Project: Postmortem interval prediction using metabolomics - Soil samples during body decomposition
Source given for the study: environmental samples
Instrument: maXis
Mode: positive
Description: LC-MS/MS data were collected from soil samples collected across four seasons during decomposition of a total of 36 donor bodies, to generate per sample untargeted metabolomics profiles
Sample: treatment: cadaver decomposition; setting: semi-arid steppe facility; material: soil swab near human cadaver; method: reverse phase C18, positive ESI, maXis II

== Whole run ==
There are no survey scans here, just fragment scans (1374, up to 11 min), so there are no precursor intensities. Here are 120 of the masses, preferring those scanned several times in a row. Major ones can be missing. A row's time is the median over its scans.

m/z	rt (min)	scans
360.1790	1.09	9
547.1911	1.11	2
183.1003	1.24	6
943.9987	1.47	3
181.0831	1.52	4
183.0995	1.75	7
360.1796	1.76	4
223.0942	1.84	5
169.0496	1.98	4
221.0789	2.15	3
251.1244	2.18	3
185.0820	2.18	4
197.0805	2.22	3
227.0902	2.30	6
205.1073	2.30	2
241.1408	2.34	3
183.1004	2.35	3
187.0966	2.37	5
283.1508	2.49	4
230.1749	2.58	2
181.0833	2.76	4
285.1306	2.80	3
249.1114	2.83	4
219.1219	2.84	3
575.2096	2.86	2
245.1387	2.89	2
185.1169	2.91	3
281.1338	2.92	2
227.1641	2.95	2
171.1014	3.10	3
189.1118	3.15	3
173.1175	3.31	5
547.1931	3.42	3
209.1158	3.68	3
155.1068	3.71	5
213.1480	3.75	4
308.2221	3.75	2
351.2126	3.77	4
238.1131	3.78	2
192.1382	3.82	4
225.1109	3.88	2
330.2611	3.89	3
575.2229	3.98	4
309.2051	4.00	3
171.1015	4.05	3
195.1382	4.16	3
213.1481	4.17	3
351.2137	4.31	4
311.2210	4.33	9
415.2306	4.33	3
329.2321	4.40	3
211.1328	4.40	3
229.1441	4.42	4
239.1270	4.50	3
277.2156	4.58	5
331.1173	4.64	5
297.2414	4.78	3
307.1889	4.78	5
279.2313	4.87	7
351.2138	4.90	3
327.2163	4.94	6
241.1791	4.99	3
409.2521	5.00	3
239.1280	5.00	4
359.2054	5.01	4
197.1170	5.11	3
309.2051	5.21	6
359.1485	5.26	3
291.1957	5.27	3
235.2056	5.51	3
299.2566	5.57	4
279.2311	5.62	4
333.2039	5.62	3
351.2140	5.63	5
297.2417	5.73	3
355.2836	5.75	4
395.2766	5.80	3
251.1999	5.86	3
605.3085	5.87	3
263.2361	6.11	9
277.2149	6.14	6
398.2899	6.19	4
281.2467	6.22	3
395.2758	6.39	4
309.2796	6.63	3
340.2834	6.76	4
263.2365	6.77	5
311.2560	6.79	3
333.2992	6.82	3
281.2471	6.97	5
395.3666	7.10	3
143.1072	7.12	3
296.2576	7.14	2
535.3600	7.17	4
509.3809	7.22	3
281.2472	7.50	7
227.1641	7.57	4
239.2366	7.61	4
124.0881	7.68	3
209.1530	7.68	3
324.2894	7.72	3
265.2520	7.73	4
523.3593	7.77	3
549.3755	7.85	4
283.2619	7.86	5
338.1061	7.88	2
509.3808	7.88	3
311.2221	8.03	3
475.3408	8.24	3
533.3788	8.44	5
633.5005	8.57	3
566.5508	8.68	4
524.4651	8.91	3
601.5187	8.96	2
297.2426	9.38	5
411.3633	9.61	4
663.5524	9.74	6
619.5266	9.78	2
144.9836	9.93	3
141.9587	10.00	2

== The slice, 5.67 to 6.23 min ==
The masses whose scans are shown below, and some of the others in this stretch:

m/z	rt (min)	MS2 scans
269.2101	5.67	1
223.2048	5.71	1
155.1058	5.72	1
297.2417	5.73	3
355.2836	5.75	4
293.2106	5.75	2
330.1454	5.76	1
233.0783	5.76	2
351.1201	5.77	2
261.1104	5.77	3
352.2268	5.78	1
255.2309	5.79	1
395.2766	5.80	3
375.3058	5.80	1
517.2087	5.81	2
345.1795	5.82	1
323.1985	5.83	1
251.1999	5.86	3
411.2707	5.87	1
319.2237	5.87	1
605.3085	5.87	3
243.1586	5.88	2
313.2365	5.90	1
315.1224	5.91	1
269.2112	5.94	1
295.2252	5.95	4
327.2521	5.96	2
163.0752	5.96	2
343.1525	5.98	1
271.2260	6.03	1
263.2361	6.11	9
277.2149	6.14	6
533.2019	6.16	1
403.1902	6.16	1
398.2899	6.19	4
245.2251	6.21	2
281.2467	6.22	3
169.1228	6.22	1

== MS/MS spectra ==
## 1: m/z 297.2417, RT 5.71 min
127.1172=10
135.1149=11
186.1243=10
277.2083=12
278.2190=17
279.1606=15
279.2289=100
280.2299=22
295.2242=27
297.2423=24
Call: Composition C18H33O3+; not identified further.
Peaks: m/z 135.1149 C10H15+ (loss of C8H18O3); m/z 279.2289 C18H31O2+ (loss of H2O); m/z 297.2423 C18H33O3+ (precursor)

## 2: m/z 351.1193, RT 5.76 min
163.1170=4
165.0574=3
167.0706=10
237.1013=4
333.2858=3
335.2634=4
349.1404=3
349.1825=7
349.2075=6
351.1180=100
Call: Tentative composition C19H20NaO5+. Another ion of the same compound would help confirm this.

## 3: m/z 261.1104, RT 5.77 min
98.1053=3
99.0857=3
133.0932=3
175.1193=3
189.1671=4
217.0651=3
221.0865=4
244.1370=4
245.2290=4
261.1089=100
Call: Tentative composition C13H18NaO4+. Another ion of the same compound would help confirm this.

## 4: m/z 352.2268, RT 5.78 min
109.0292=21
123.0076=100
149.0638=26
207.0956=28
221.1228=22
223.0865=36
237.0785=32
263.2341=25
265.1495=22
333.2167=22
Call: No confident formula. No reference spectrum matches.

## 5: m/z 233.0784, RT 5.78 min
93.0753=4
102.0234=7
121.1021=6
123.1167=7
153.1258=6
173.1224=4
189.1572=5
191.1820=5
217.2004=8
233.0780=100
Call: Tentative composition C11H14NaO4+. A better scan would help confirm this.

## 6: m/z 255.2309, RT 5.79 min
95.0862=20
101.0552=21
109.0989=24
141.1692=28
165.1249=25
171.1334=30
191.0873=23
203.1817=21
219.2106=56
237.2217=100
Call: Precursor loses H2O to 237.2217, 2 H2O to 219.2106. By mass alone: 95.0862 C7H11+. No confident formula. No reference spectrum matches.

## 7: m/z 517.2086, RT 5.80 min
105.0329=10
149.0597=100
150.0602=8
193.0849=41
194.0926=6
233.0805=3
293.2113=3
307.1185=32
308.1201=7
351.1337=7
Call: Tentative composition C27H33O10+. A better scan would help confirm this.
Peaks: m/z 105.0329 C7H5O+; m/z 149.0597 C9H9O2+; m/z 193.0849 C11H13O3+; m/z 307.1185 C16H19O6+; m/z 351.1337 C25H19O2+
Chance of each structure for C27H32O10 [M+H]+: O=C(CCCC(=O)OCCOCCOC(=O)c1ccccc1)OCCOCCOC(=O)c1ccccc1 (in silico): 0.12; CC(C)(C(=O)OCCOCCOC(=O)c1ccccc1)C(=O)OCCOCCOC(=O)c1ccccc1 (in silico): 0.03; not listed: 0.85

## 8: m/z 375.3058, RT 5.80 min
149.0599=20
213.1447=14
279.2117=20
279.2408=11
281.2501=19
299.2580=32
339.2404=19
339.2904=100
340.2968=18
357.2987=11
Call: Precursor loses H2O to 357.2987. Candidate ion formulas, none certain: C21H43O5+, score 0.56. The first would be C21H42O5 as [M+H]+. Assuming C21H43O5+: assigned ions: 357.2987 C21H41O4+, 339.2904 C21H39O3+, 299.2580 C18H35O3+, 281.2501 C18H33O2+. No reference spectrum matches.

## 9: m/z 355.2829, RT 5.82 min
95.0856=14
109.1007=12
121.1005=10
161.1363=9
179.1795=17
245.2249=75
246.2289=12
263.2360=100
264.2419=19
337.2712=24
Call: Ion C21H39O4+, likely [M+H]+ of C21H38O4; structure open.
Peaks: m/z 95.0856 C7H11+; m/z 109.1007 C8H13+; m/z 121.1005 C9H13+; m/z 179.1795 C13H23+ (loss of C8H16O4); m/z 245.2249 C18H29+; m/z 263.2360 C18H31O+ (loss of C3H8O3); m/z 337.2712 C21H37O3+ (loss of H2O)

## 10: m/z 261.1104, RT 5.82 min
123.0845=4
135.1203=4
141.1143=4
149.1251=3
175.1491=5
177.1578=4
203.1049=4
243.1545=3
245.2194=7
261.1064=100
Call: Tentative composition C13H18NaO4+. Another ion of the same compound would help confirm this.

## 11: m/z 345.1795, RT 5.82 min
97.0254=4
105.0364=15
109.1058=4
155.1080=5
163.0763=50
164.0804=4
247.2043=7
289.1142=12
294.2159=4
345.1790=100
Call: Tentative composition C19H25N2O4+.
Peaks: m/z 155.1080 C9H15O2+ (loss of C10H10N2O2); m/z 163.0763 C10H11O2+ (loss of C9H14N2O2); m/z 345.1790 C19H25N2O4+ (precursor)

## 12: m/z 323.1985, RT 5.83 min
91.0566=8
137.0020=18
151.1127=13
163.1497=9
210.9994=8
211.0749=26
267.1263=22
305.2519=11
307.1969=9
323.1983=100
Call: Tentative composition C15H32O5P+. A better scan would help confirm this.

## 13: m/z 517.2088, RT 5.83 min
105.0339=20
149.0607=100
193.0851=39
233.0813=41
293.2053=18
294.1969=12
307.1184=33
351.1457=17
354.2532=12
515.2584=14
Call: Tentative composition C27H33O10+. A better scan would help confirm this.
Peaks: m/z 105.0339 C7H5O+; m/z 149.0607 C9H9O2+; m/z 193.0851 C11H13O3+; m/z 233.0813 C13H13O4+; m/z 307.1184 C16H19O6+; m/z 351.1457 C18H23O7+ (loss of C9H10O3)
Chance of each structure for C27H32O10 [M+H]+: O=C(CCCC(=O)OCCOCCOC(=O)c1ccccc1)OCCOCCOC(=O)c1ccccc1 (in silico): 0.11; not listed: 0.89

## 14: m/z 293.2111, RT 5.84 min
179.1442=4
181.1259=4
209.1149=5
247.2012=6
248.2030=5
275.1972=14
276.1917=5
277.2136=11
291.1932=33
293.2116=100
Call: Composition C18H29O3+; not identified further. A better scan would help confirm this.

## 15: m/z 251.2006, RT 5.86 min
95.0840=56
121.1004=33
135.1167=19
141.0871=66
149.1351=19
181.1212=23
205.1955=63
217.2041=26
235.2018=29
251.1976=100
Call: Tentative composition C16H27O2+.

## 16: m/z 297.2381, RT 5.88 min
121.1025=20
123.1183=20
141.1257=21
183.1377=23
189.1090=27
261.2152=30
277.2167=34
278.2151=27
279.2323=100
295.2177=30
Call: Tentative composition C18H33O3+. A better scan would help confirm this.

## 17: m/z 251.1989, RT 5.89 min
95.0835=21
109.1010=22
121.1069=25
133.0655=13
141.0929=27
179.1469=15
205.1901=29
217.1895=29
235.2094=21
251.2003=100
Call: Tentative composition C16H27O2+. A better scan would help confirm this.

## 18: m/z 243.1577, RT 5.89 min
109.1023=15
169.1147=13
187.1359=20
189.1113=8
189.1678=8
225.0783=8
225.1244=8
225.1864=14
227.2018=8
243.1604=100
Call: By mass alone: 109.1023 C8H13+. No confident formula. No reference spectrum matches.

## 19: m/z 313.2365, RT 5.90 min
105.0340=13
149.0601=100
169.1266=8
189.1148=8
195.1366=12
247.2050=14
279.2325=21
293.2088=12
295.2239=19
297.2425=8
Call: Tentative composition C18H33O4+.
Peaks: m/z 105.0340 C7H5O+; m/z 149.0601 C9H9O2+; m/z 195.1366 C12H19O2+ (loss of C6H14O2); m/z 247.2050 C17H27O+; m/z 295.2239 C18H31O3+ (loss of H2O)

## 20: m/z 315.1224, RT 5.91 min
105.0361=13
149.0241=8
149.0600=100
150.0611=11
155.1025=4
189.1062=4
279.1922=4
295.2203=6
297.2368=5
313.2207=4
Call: Tentatively Diethylene glycol dibenzoate, O=C(OCCOCCOC(=O)c1ccccc1)c1ccccc1 or a related isomer (C18H18O5, [M+H]+).
Peaks: m/z 149.0241 C8H5O3+ (loss of C10H14O2); m/z 149.0600 C9H9O2+ (loss of C9H10O3)
Chance of each structure for C18H18O5 [M+H]+: Diethylene glycol dibenzoate, O=C(OCCOCCOC(=O)c1ccccc1)c1ccccc1: 0.43; not listed: 0.57

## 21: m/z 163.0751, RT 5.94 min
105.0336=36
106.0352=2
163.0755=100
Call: Tentative composition C10H11O2+. May be an in-source fragment.
Peaks: m/z 105.0336 C7H5O+ (loss of C3H6O); m/z 163.0755 C10H11O2+ (precursor)

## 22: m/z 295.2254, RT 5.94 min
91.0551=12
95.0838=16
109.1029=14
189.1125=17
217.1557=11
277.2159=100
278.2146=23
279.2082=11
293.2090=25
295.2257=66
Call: Composition C18H31O3+; not identified further.
Peaks: m/z 91.0551 C7H7+; m/z 95.0838 C7H11+; m/z 109.1029 C8H13+ (loss of C10H18O3); m/z 277.2159 C18H29O2+ (loss of H2O); m/z 295.2257 C18H31O3+ (precursor)

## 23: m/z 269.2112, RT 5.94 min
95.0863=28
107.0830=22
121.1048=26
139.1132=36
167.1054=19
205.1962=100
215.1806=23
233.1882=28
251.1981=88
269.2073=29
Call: Tentative composition C16H29O3+.
Peaks: m/z 95.0863 C7H11+ (loss of C9H18O3); m/z 139.1132 C9H15O+ (loss of C7H14O2); m/z 167.1054 C10H15O2+ (loss of C6H14O); m/z 205.1962 C15H25+ (loss of CH2O2 + H2O); m/z 215.1806 C16H23+ (loss of 3 H2O); m/z 233.1882 C16H25O+ (loss of 2 H2O); m/z 251.1981 C16H27O2+ (loss of H2O)

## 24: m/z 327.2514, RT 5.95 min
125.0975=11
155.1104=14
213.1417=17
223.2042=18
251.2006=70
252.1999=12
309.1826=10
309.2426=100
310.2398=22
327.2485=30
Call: Tentative composition C19H35O4+.
Peaks: m/z 125.0975 C8H13O+; m/z 223.2042 C15H27O+ (loss of C4H8O3); m/z 251.2006 C16H27O2+ (loss of C3H8O2); m/z 309.2426 C19H33O3+ (loss of H2O)

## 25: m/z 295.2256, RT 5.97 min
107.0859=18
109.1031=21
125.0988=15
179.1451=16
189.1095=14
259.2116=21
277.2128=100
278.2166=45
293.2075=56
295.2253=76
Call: Composition C18H31O3+; not identified further.

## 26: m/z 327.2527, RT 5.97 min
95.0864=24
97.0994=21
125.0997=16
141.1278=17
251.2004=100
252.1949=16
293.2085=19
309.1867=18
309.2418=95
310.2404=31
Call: Precursor loses H2O to 309.2418. By mass alone: 97.0994 C7H13+, 95.0864 C7H11+. No confident formula. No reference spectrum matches.

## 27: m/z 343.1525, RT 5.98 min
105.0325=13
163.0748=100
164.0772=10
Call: [M+H]+ of C20H22O5; best candidate, uncertain: Di(propylene glycol) dibenzoate, CC(COCC(C)OC(=O)c1ccccc1)OC(=O)c1ccccc1. Likely class: Benzene and substituted derivatives.
Peaks: m/z 105.0325 C7H5O+; m/z 163.0748 C10H11O2+ (loss of C10H12O3)
Chance of each structure for C20H22O5 [M+H]+: Di(propylene glycol) dibenzoate, CC(COCC(C)OC(=O)c1ccccc1)OC(=O)c1ccccc1: 0.61; 2-(2-benzoyloxypropoxy)propyl benzoate, CC(COC(=O)c1ccccc1)OCC(C)OC(=O)c1ccccc1: 0.11; 3-(3-benzoyloxypropoxy)propyl benzoate, O=C(OCCCOCCCOC(=O)c1ccccc1)c1ccccc1: 0.10; 2-(1-benzoyloxypropan-2-yloxy)propyl benzoate, CC(COC(=O)c1ccccc1)OC(C)COC(=O)c1ccccc1: 0.09; not listed: 0.09

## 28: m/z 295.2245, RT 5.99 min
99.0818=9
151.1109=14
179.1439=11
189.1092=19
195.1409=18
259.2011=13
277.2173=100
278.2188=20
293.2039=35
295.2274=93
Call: A weak lead: FA 18:3;O, C18H30O3, [M+H]+.
Peaks: m/z 99.0818 C6H11O+ (loss of C12H20O2); m/z 151.1109 C10H15O+ (loss of C8H16O2); m/z 179.1439 C12H19O+ (loss of C6H12O2); m/z 277.2173 C18H29O2+ (loss of H2O); m/z 295.2274 C18H31O3+ (precursor)

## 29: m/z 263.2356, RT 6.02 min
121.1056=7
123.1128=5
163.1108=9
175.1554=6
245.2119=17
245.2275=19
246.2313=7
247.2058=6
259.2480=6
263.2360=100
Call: Tentative composition C18H31O+.

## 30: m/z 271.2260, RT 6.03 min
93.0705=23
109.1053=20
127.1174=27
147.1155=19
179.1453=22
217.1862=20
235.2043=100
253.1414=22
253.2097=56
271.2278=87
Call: Tentative composition C16H31O3+. A better scan would help confirm this.

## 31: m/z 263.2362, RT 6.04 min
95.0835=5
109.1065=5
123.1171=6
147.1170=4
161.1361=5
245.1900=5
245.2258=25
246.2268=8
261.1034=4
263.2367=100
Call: Composition C18H31O+; not identified further.
Peaks: m/z 123.1171 C9H15+ (loss of C9H16O); m/z 147.1170 C11H15+ (loss of C7H16O); m/z 245.2258 C18H29+ (loss of H2O); m/z 263.2367 C18H31O+ (precursor)

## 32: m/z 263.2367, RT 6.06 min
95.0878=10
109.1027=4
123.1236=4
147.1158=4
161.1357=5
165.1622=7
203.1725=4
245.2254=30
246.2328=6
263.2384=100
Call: Composition C18H31O+; not identified further.
Peaks: m/z 109.1027 C8H13+ (loss of C10H18O); m/z 147.1158 C11H15+ (loss of C7H16O); m/z 165.1622 C12H21+ (loss of C6H10O); m/z 245.2254 C18H29+ (loss of H2O); m/z 263.2384 C18H31O+ (precursor)

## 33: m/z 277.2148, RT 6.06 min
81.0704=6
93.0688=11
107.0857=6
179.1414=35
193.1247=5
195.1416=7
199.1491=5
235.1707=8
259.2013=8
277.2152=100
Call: Composition C18H29O2+; not identified further.
Peaks: m/z 81.0704 C6H9+ (loss of C12H20O2); m/z 93.0688 C7H9+ (loss of C11H20O2); m/z 107.0857 C8H11+ (loss of C10H18O2); m/z 179.1414 C12H19O+ (loss of C6H10O); m/z 199.1491 C15H19+; m/z 235.1707 C15H23O2+ (loss of C3H6); m/z 277.2152 C18H29O2+ (precursor)

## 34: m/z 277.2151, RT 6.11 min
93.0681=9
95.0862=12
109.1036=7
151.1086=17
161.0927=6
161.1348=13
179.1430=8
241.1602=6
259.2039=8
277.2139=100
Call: Tentative composition C18H29O2+.

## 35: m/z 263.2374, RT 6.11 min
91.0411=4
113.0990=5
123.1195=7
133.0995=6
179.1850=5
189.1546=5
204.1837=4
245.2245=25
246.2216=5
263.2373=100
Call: Tentative composition C18H31O+.

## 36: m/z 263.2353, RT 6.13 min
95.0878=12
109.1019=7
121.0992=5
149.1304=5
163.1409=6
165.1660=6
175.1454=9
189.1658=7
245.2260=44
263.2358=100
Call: Composition C18H31O+; not identified further. A better scan would help confirm this.
Peaks: m/z 109.1019 C8H13+ (loss of C10H18O); m/z 189.1658 C14H21+ (loss of C4H10O); m/z 245.2260 C18H29+ (loss of H2O); m/z 263.2358 C18H31O+ (precursor)

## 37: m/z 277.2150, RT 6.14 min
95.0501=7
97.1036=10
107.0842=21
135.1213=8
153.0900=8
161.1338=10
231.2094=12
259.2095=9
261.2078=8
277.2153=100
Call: Composition C18H29O2+; not identified further.

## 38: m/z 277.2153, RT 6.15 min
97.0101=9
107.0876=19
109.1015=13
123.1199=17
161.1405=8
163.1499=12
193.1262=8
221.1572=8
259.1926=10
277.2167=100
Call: Composition C18H29O2+; not identified further. A better scan would help confirm this.

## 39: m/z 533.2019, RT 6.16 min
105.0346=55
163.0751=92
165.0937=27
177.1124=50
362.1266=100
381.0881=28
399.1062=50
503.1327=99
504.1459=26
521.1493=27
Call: No confident formula. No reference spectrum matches.

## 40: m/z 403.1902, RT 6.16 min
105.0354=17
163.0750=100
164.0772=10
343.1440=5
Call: Tentative composition C21H27N2O6+.
Peaks: m/z 163.0750 C10H11O2+

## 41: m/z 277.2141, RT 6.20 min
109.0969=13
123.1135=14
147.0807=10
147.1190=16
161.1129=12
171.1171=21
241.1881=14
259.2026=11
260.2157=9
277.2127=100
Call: Composition C18H29O2+; not identified further. A better scan would help confirm this.

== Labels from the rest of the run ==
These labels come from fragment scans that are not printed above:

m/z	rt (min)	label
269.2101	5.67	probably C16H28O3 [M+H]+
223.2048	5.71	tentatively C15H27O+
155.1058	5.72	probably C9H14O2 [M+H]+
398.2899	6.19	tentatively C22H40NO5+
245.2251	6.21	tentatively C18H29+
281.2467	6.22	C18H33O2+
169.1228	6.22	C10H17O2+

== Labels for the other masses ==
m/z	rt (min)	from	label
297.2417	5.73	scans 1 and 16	C18H33O3+
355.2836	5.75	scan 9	probably C21H38O4 [M+H]+
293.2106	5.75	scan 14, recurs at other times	probably C18H29O3+ (perhaps background, or a peak's tail)
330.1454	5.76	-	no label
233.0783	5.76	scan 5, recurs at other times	tentatively C11H14NaO4+ (perhaps background, or a peak's tail)
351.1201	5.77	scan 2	tentatively C19H20NaO5+
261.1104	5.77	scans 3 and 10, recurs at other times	tentatively C13H18NaO4+ (perhaps background, or a peak's tail)
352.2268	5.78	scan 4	no label
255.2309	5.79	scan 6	no label
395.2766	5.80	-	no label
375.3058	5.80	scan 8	no label
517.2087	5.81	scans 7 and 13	tentatively C27H33O10+
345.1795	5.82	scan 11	tentatively C19H25N2O4+
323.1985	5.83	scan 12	tentatively C15H32O5P+
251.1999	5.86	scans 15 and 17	tentatively C16H27O2+
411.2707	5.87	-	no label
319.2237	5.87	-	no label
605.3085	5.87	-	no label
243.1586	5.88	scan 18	no label
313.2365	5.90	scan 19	tentatively C18H33O4+
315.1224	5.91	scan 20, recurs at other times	tentatively Diethylene glycol dibenzoate or an isomer, C18H18O5 [M+H]+, usually a lab contaminant (perhaps background, or a peak's tail)
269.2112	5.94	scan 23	tentatively C16H29O3+
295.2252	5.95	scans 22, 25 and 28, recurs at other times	tentatively FA 18:3;O, C18H30O3 [M+H]+ (perhaps background, or a peak's tail)
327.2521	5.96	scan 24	tentatively C19H35O4+
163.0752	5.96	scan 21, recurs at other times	tentatively C10H11O2+ (perhaps background, or a peak's tail)
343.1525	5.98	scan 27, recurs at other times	tentatively Di(propylene glycol) dibenzoate, C20H22O5 [M+H]+, usually a lab contaminant (perhaps background, or a peak's tail)
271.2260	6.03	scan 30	tentatively C16H31O3+
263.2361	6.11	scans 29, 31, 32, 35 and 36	tentatively C18H31O+
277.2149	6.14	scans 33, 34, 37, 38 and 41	C18H29O2+
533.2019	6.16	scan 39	no label
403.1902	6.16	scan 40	tentatively C21H27N2O6+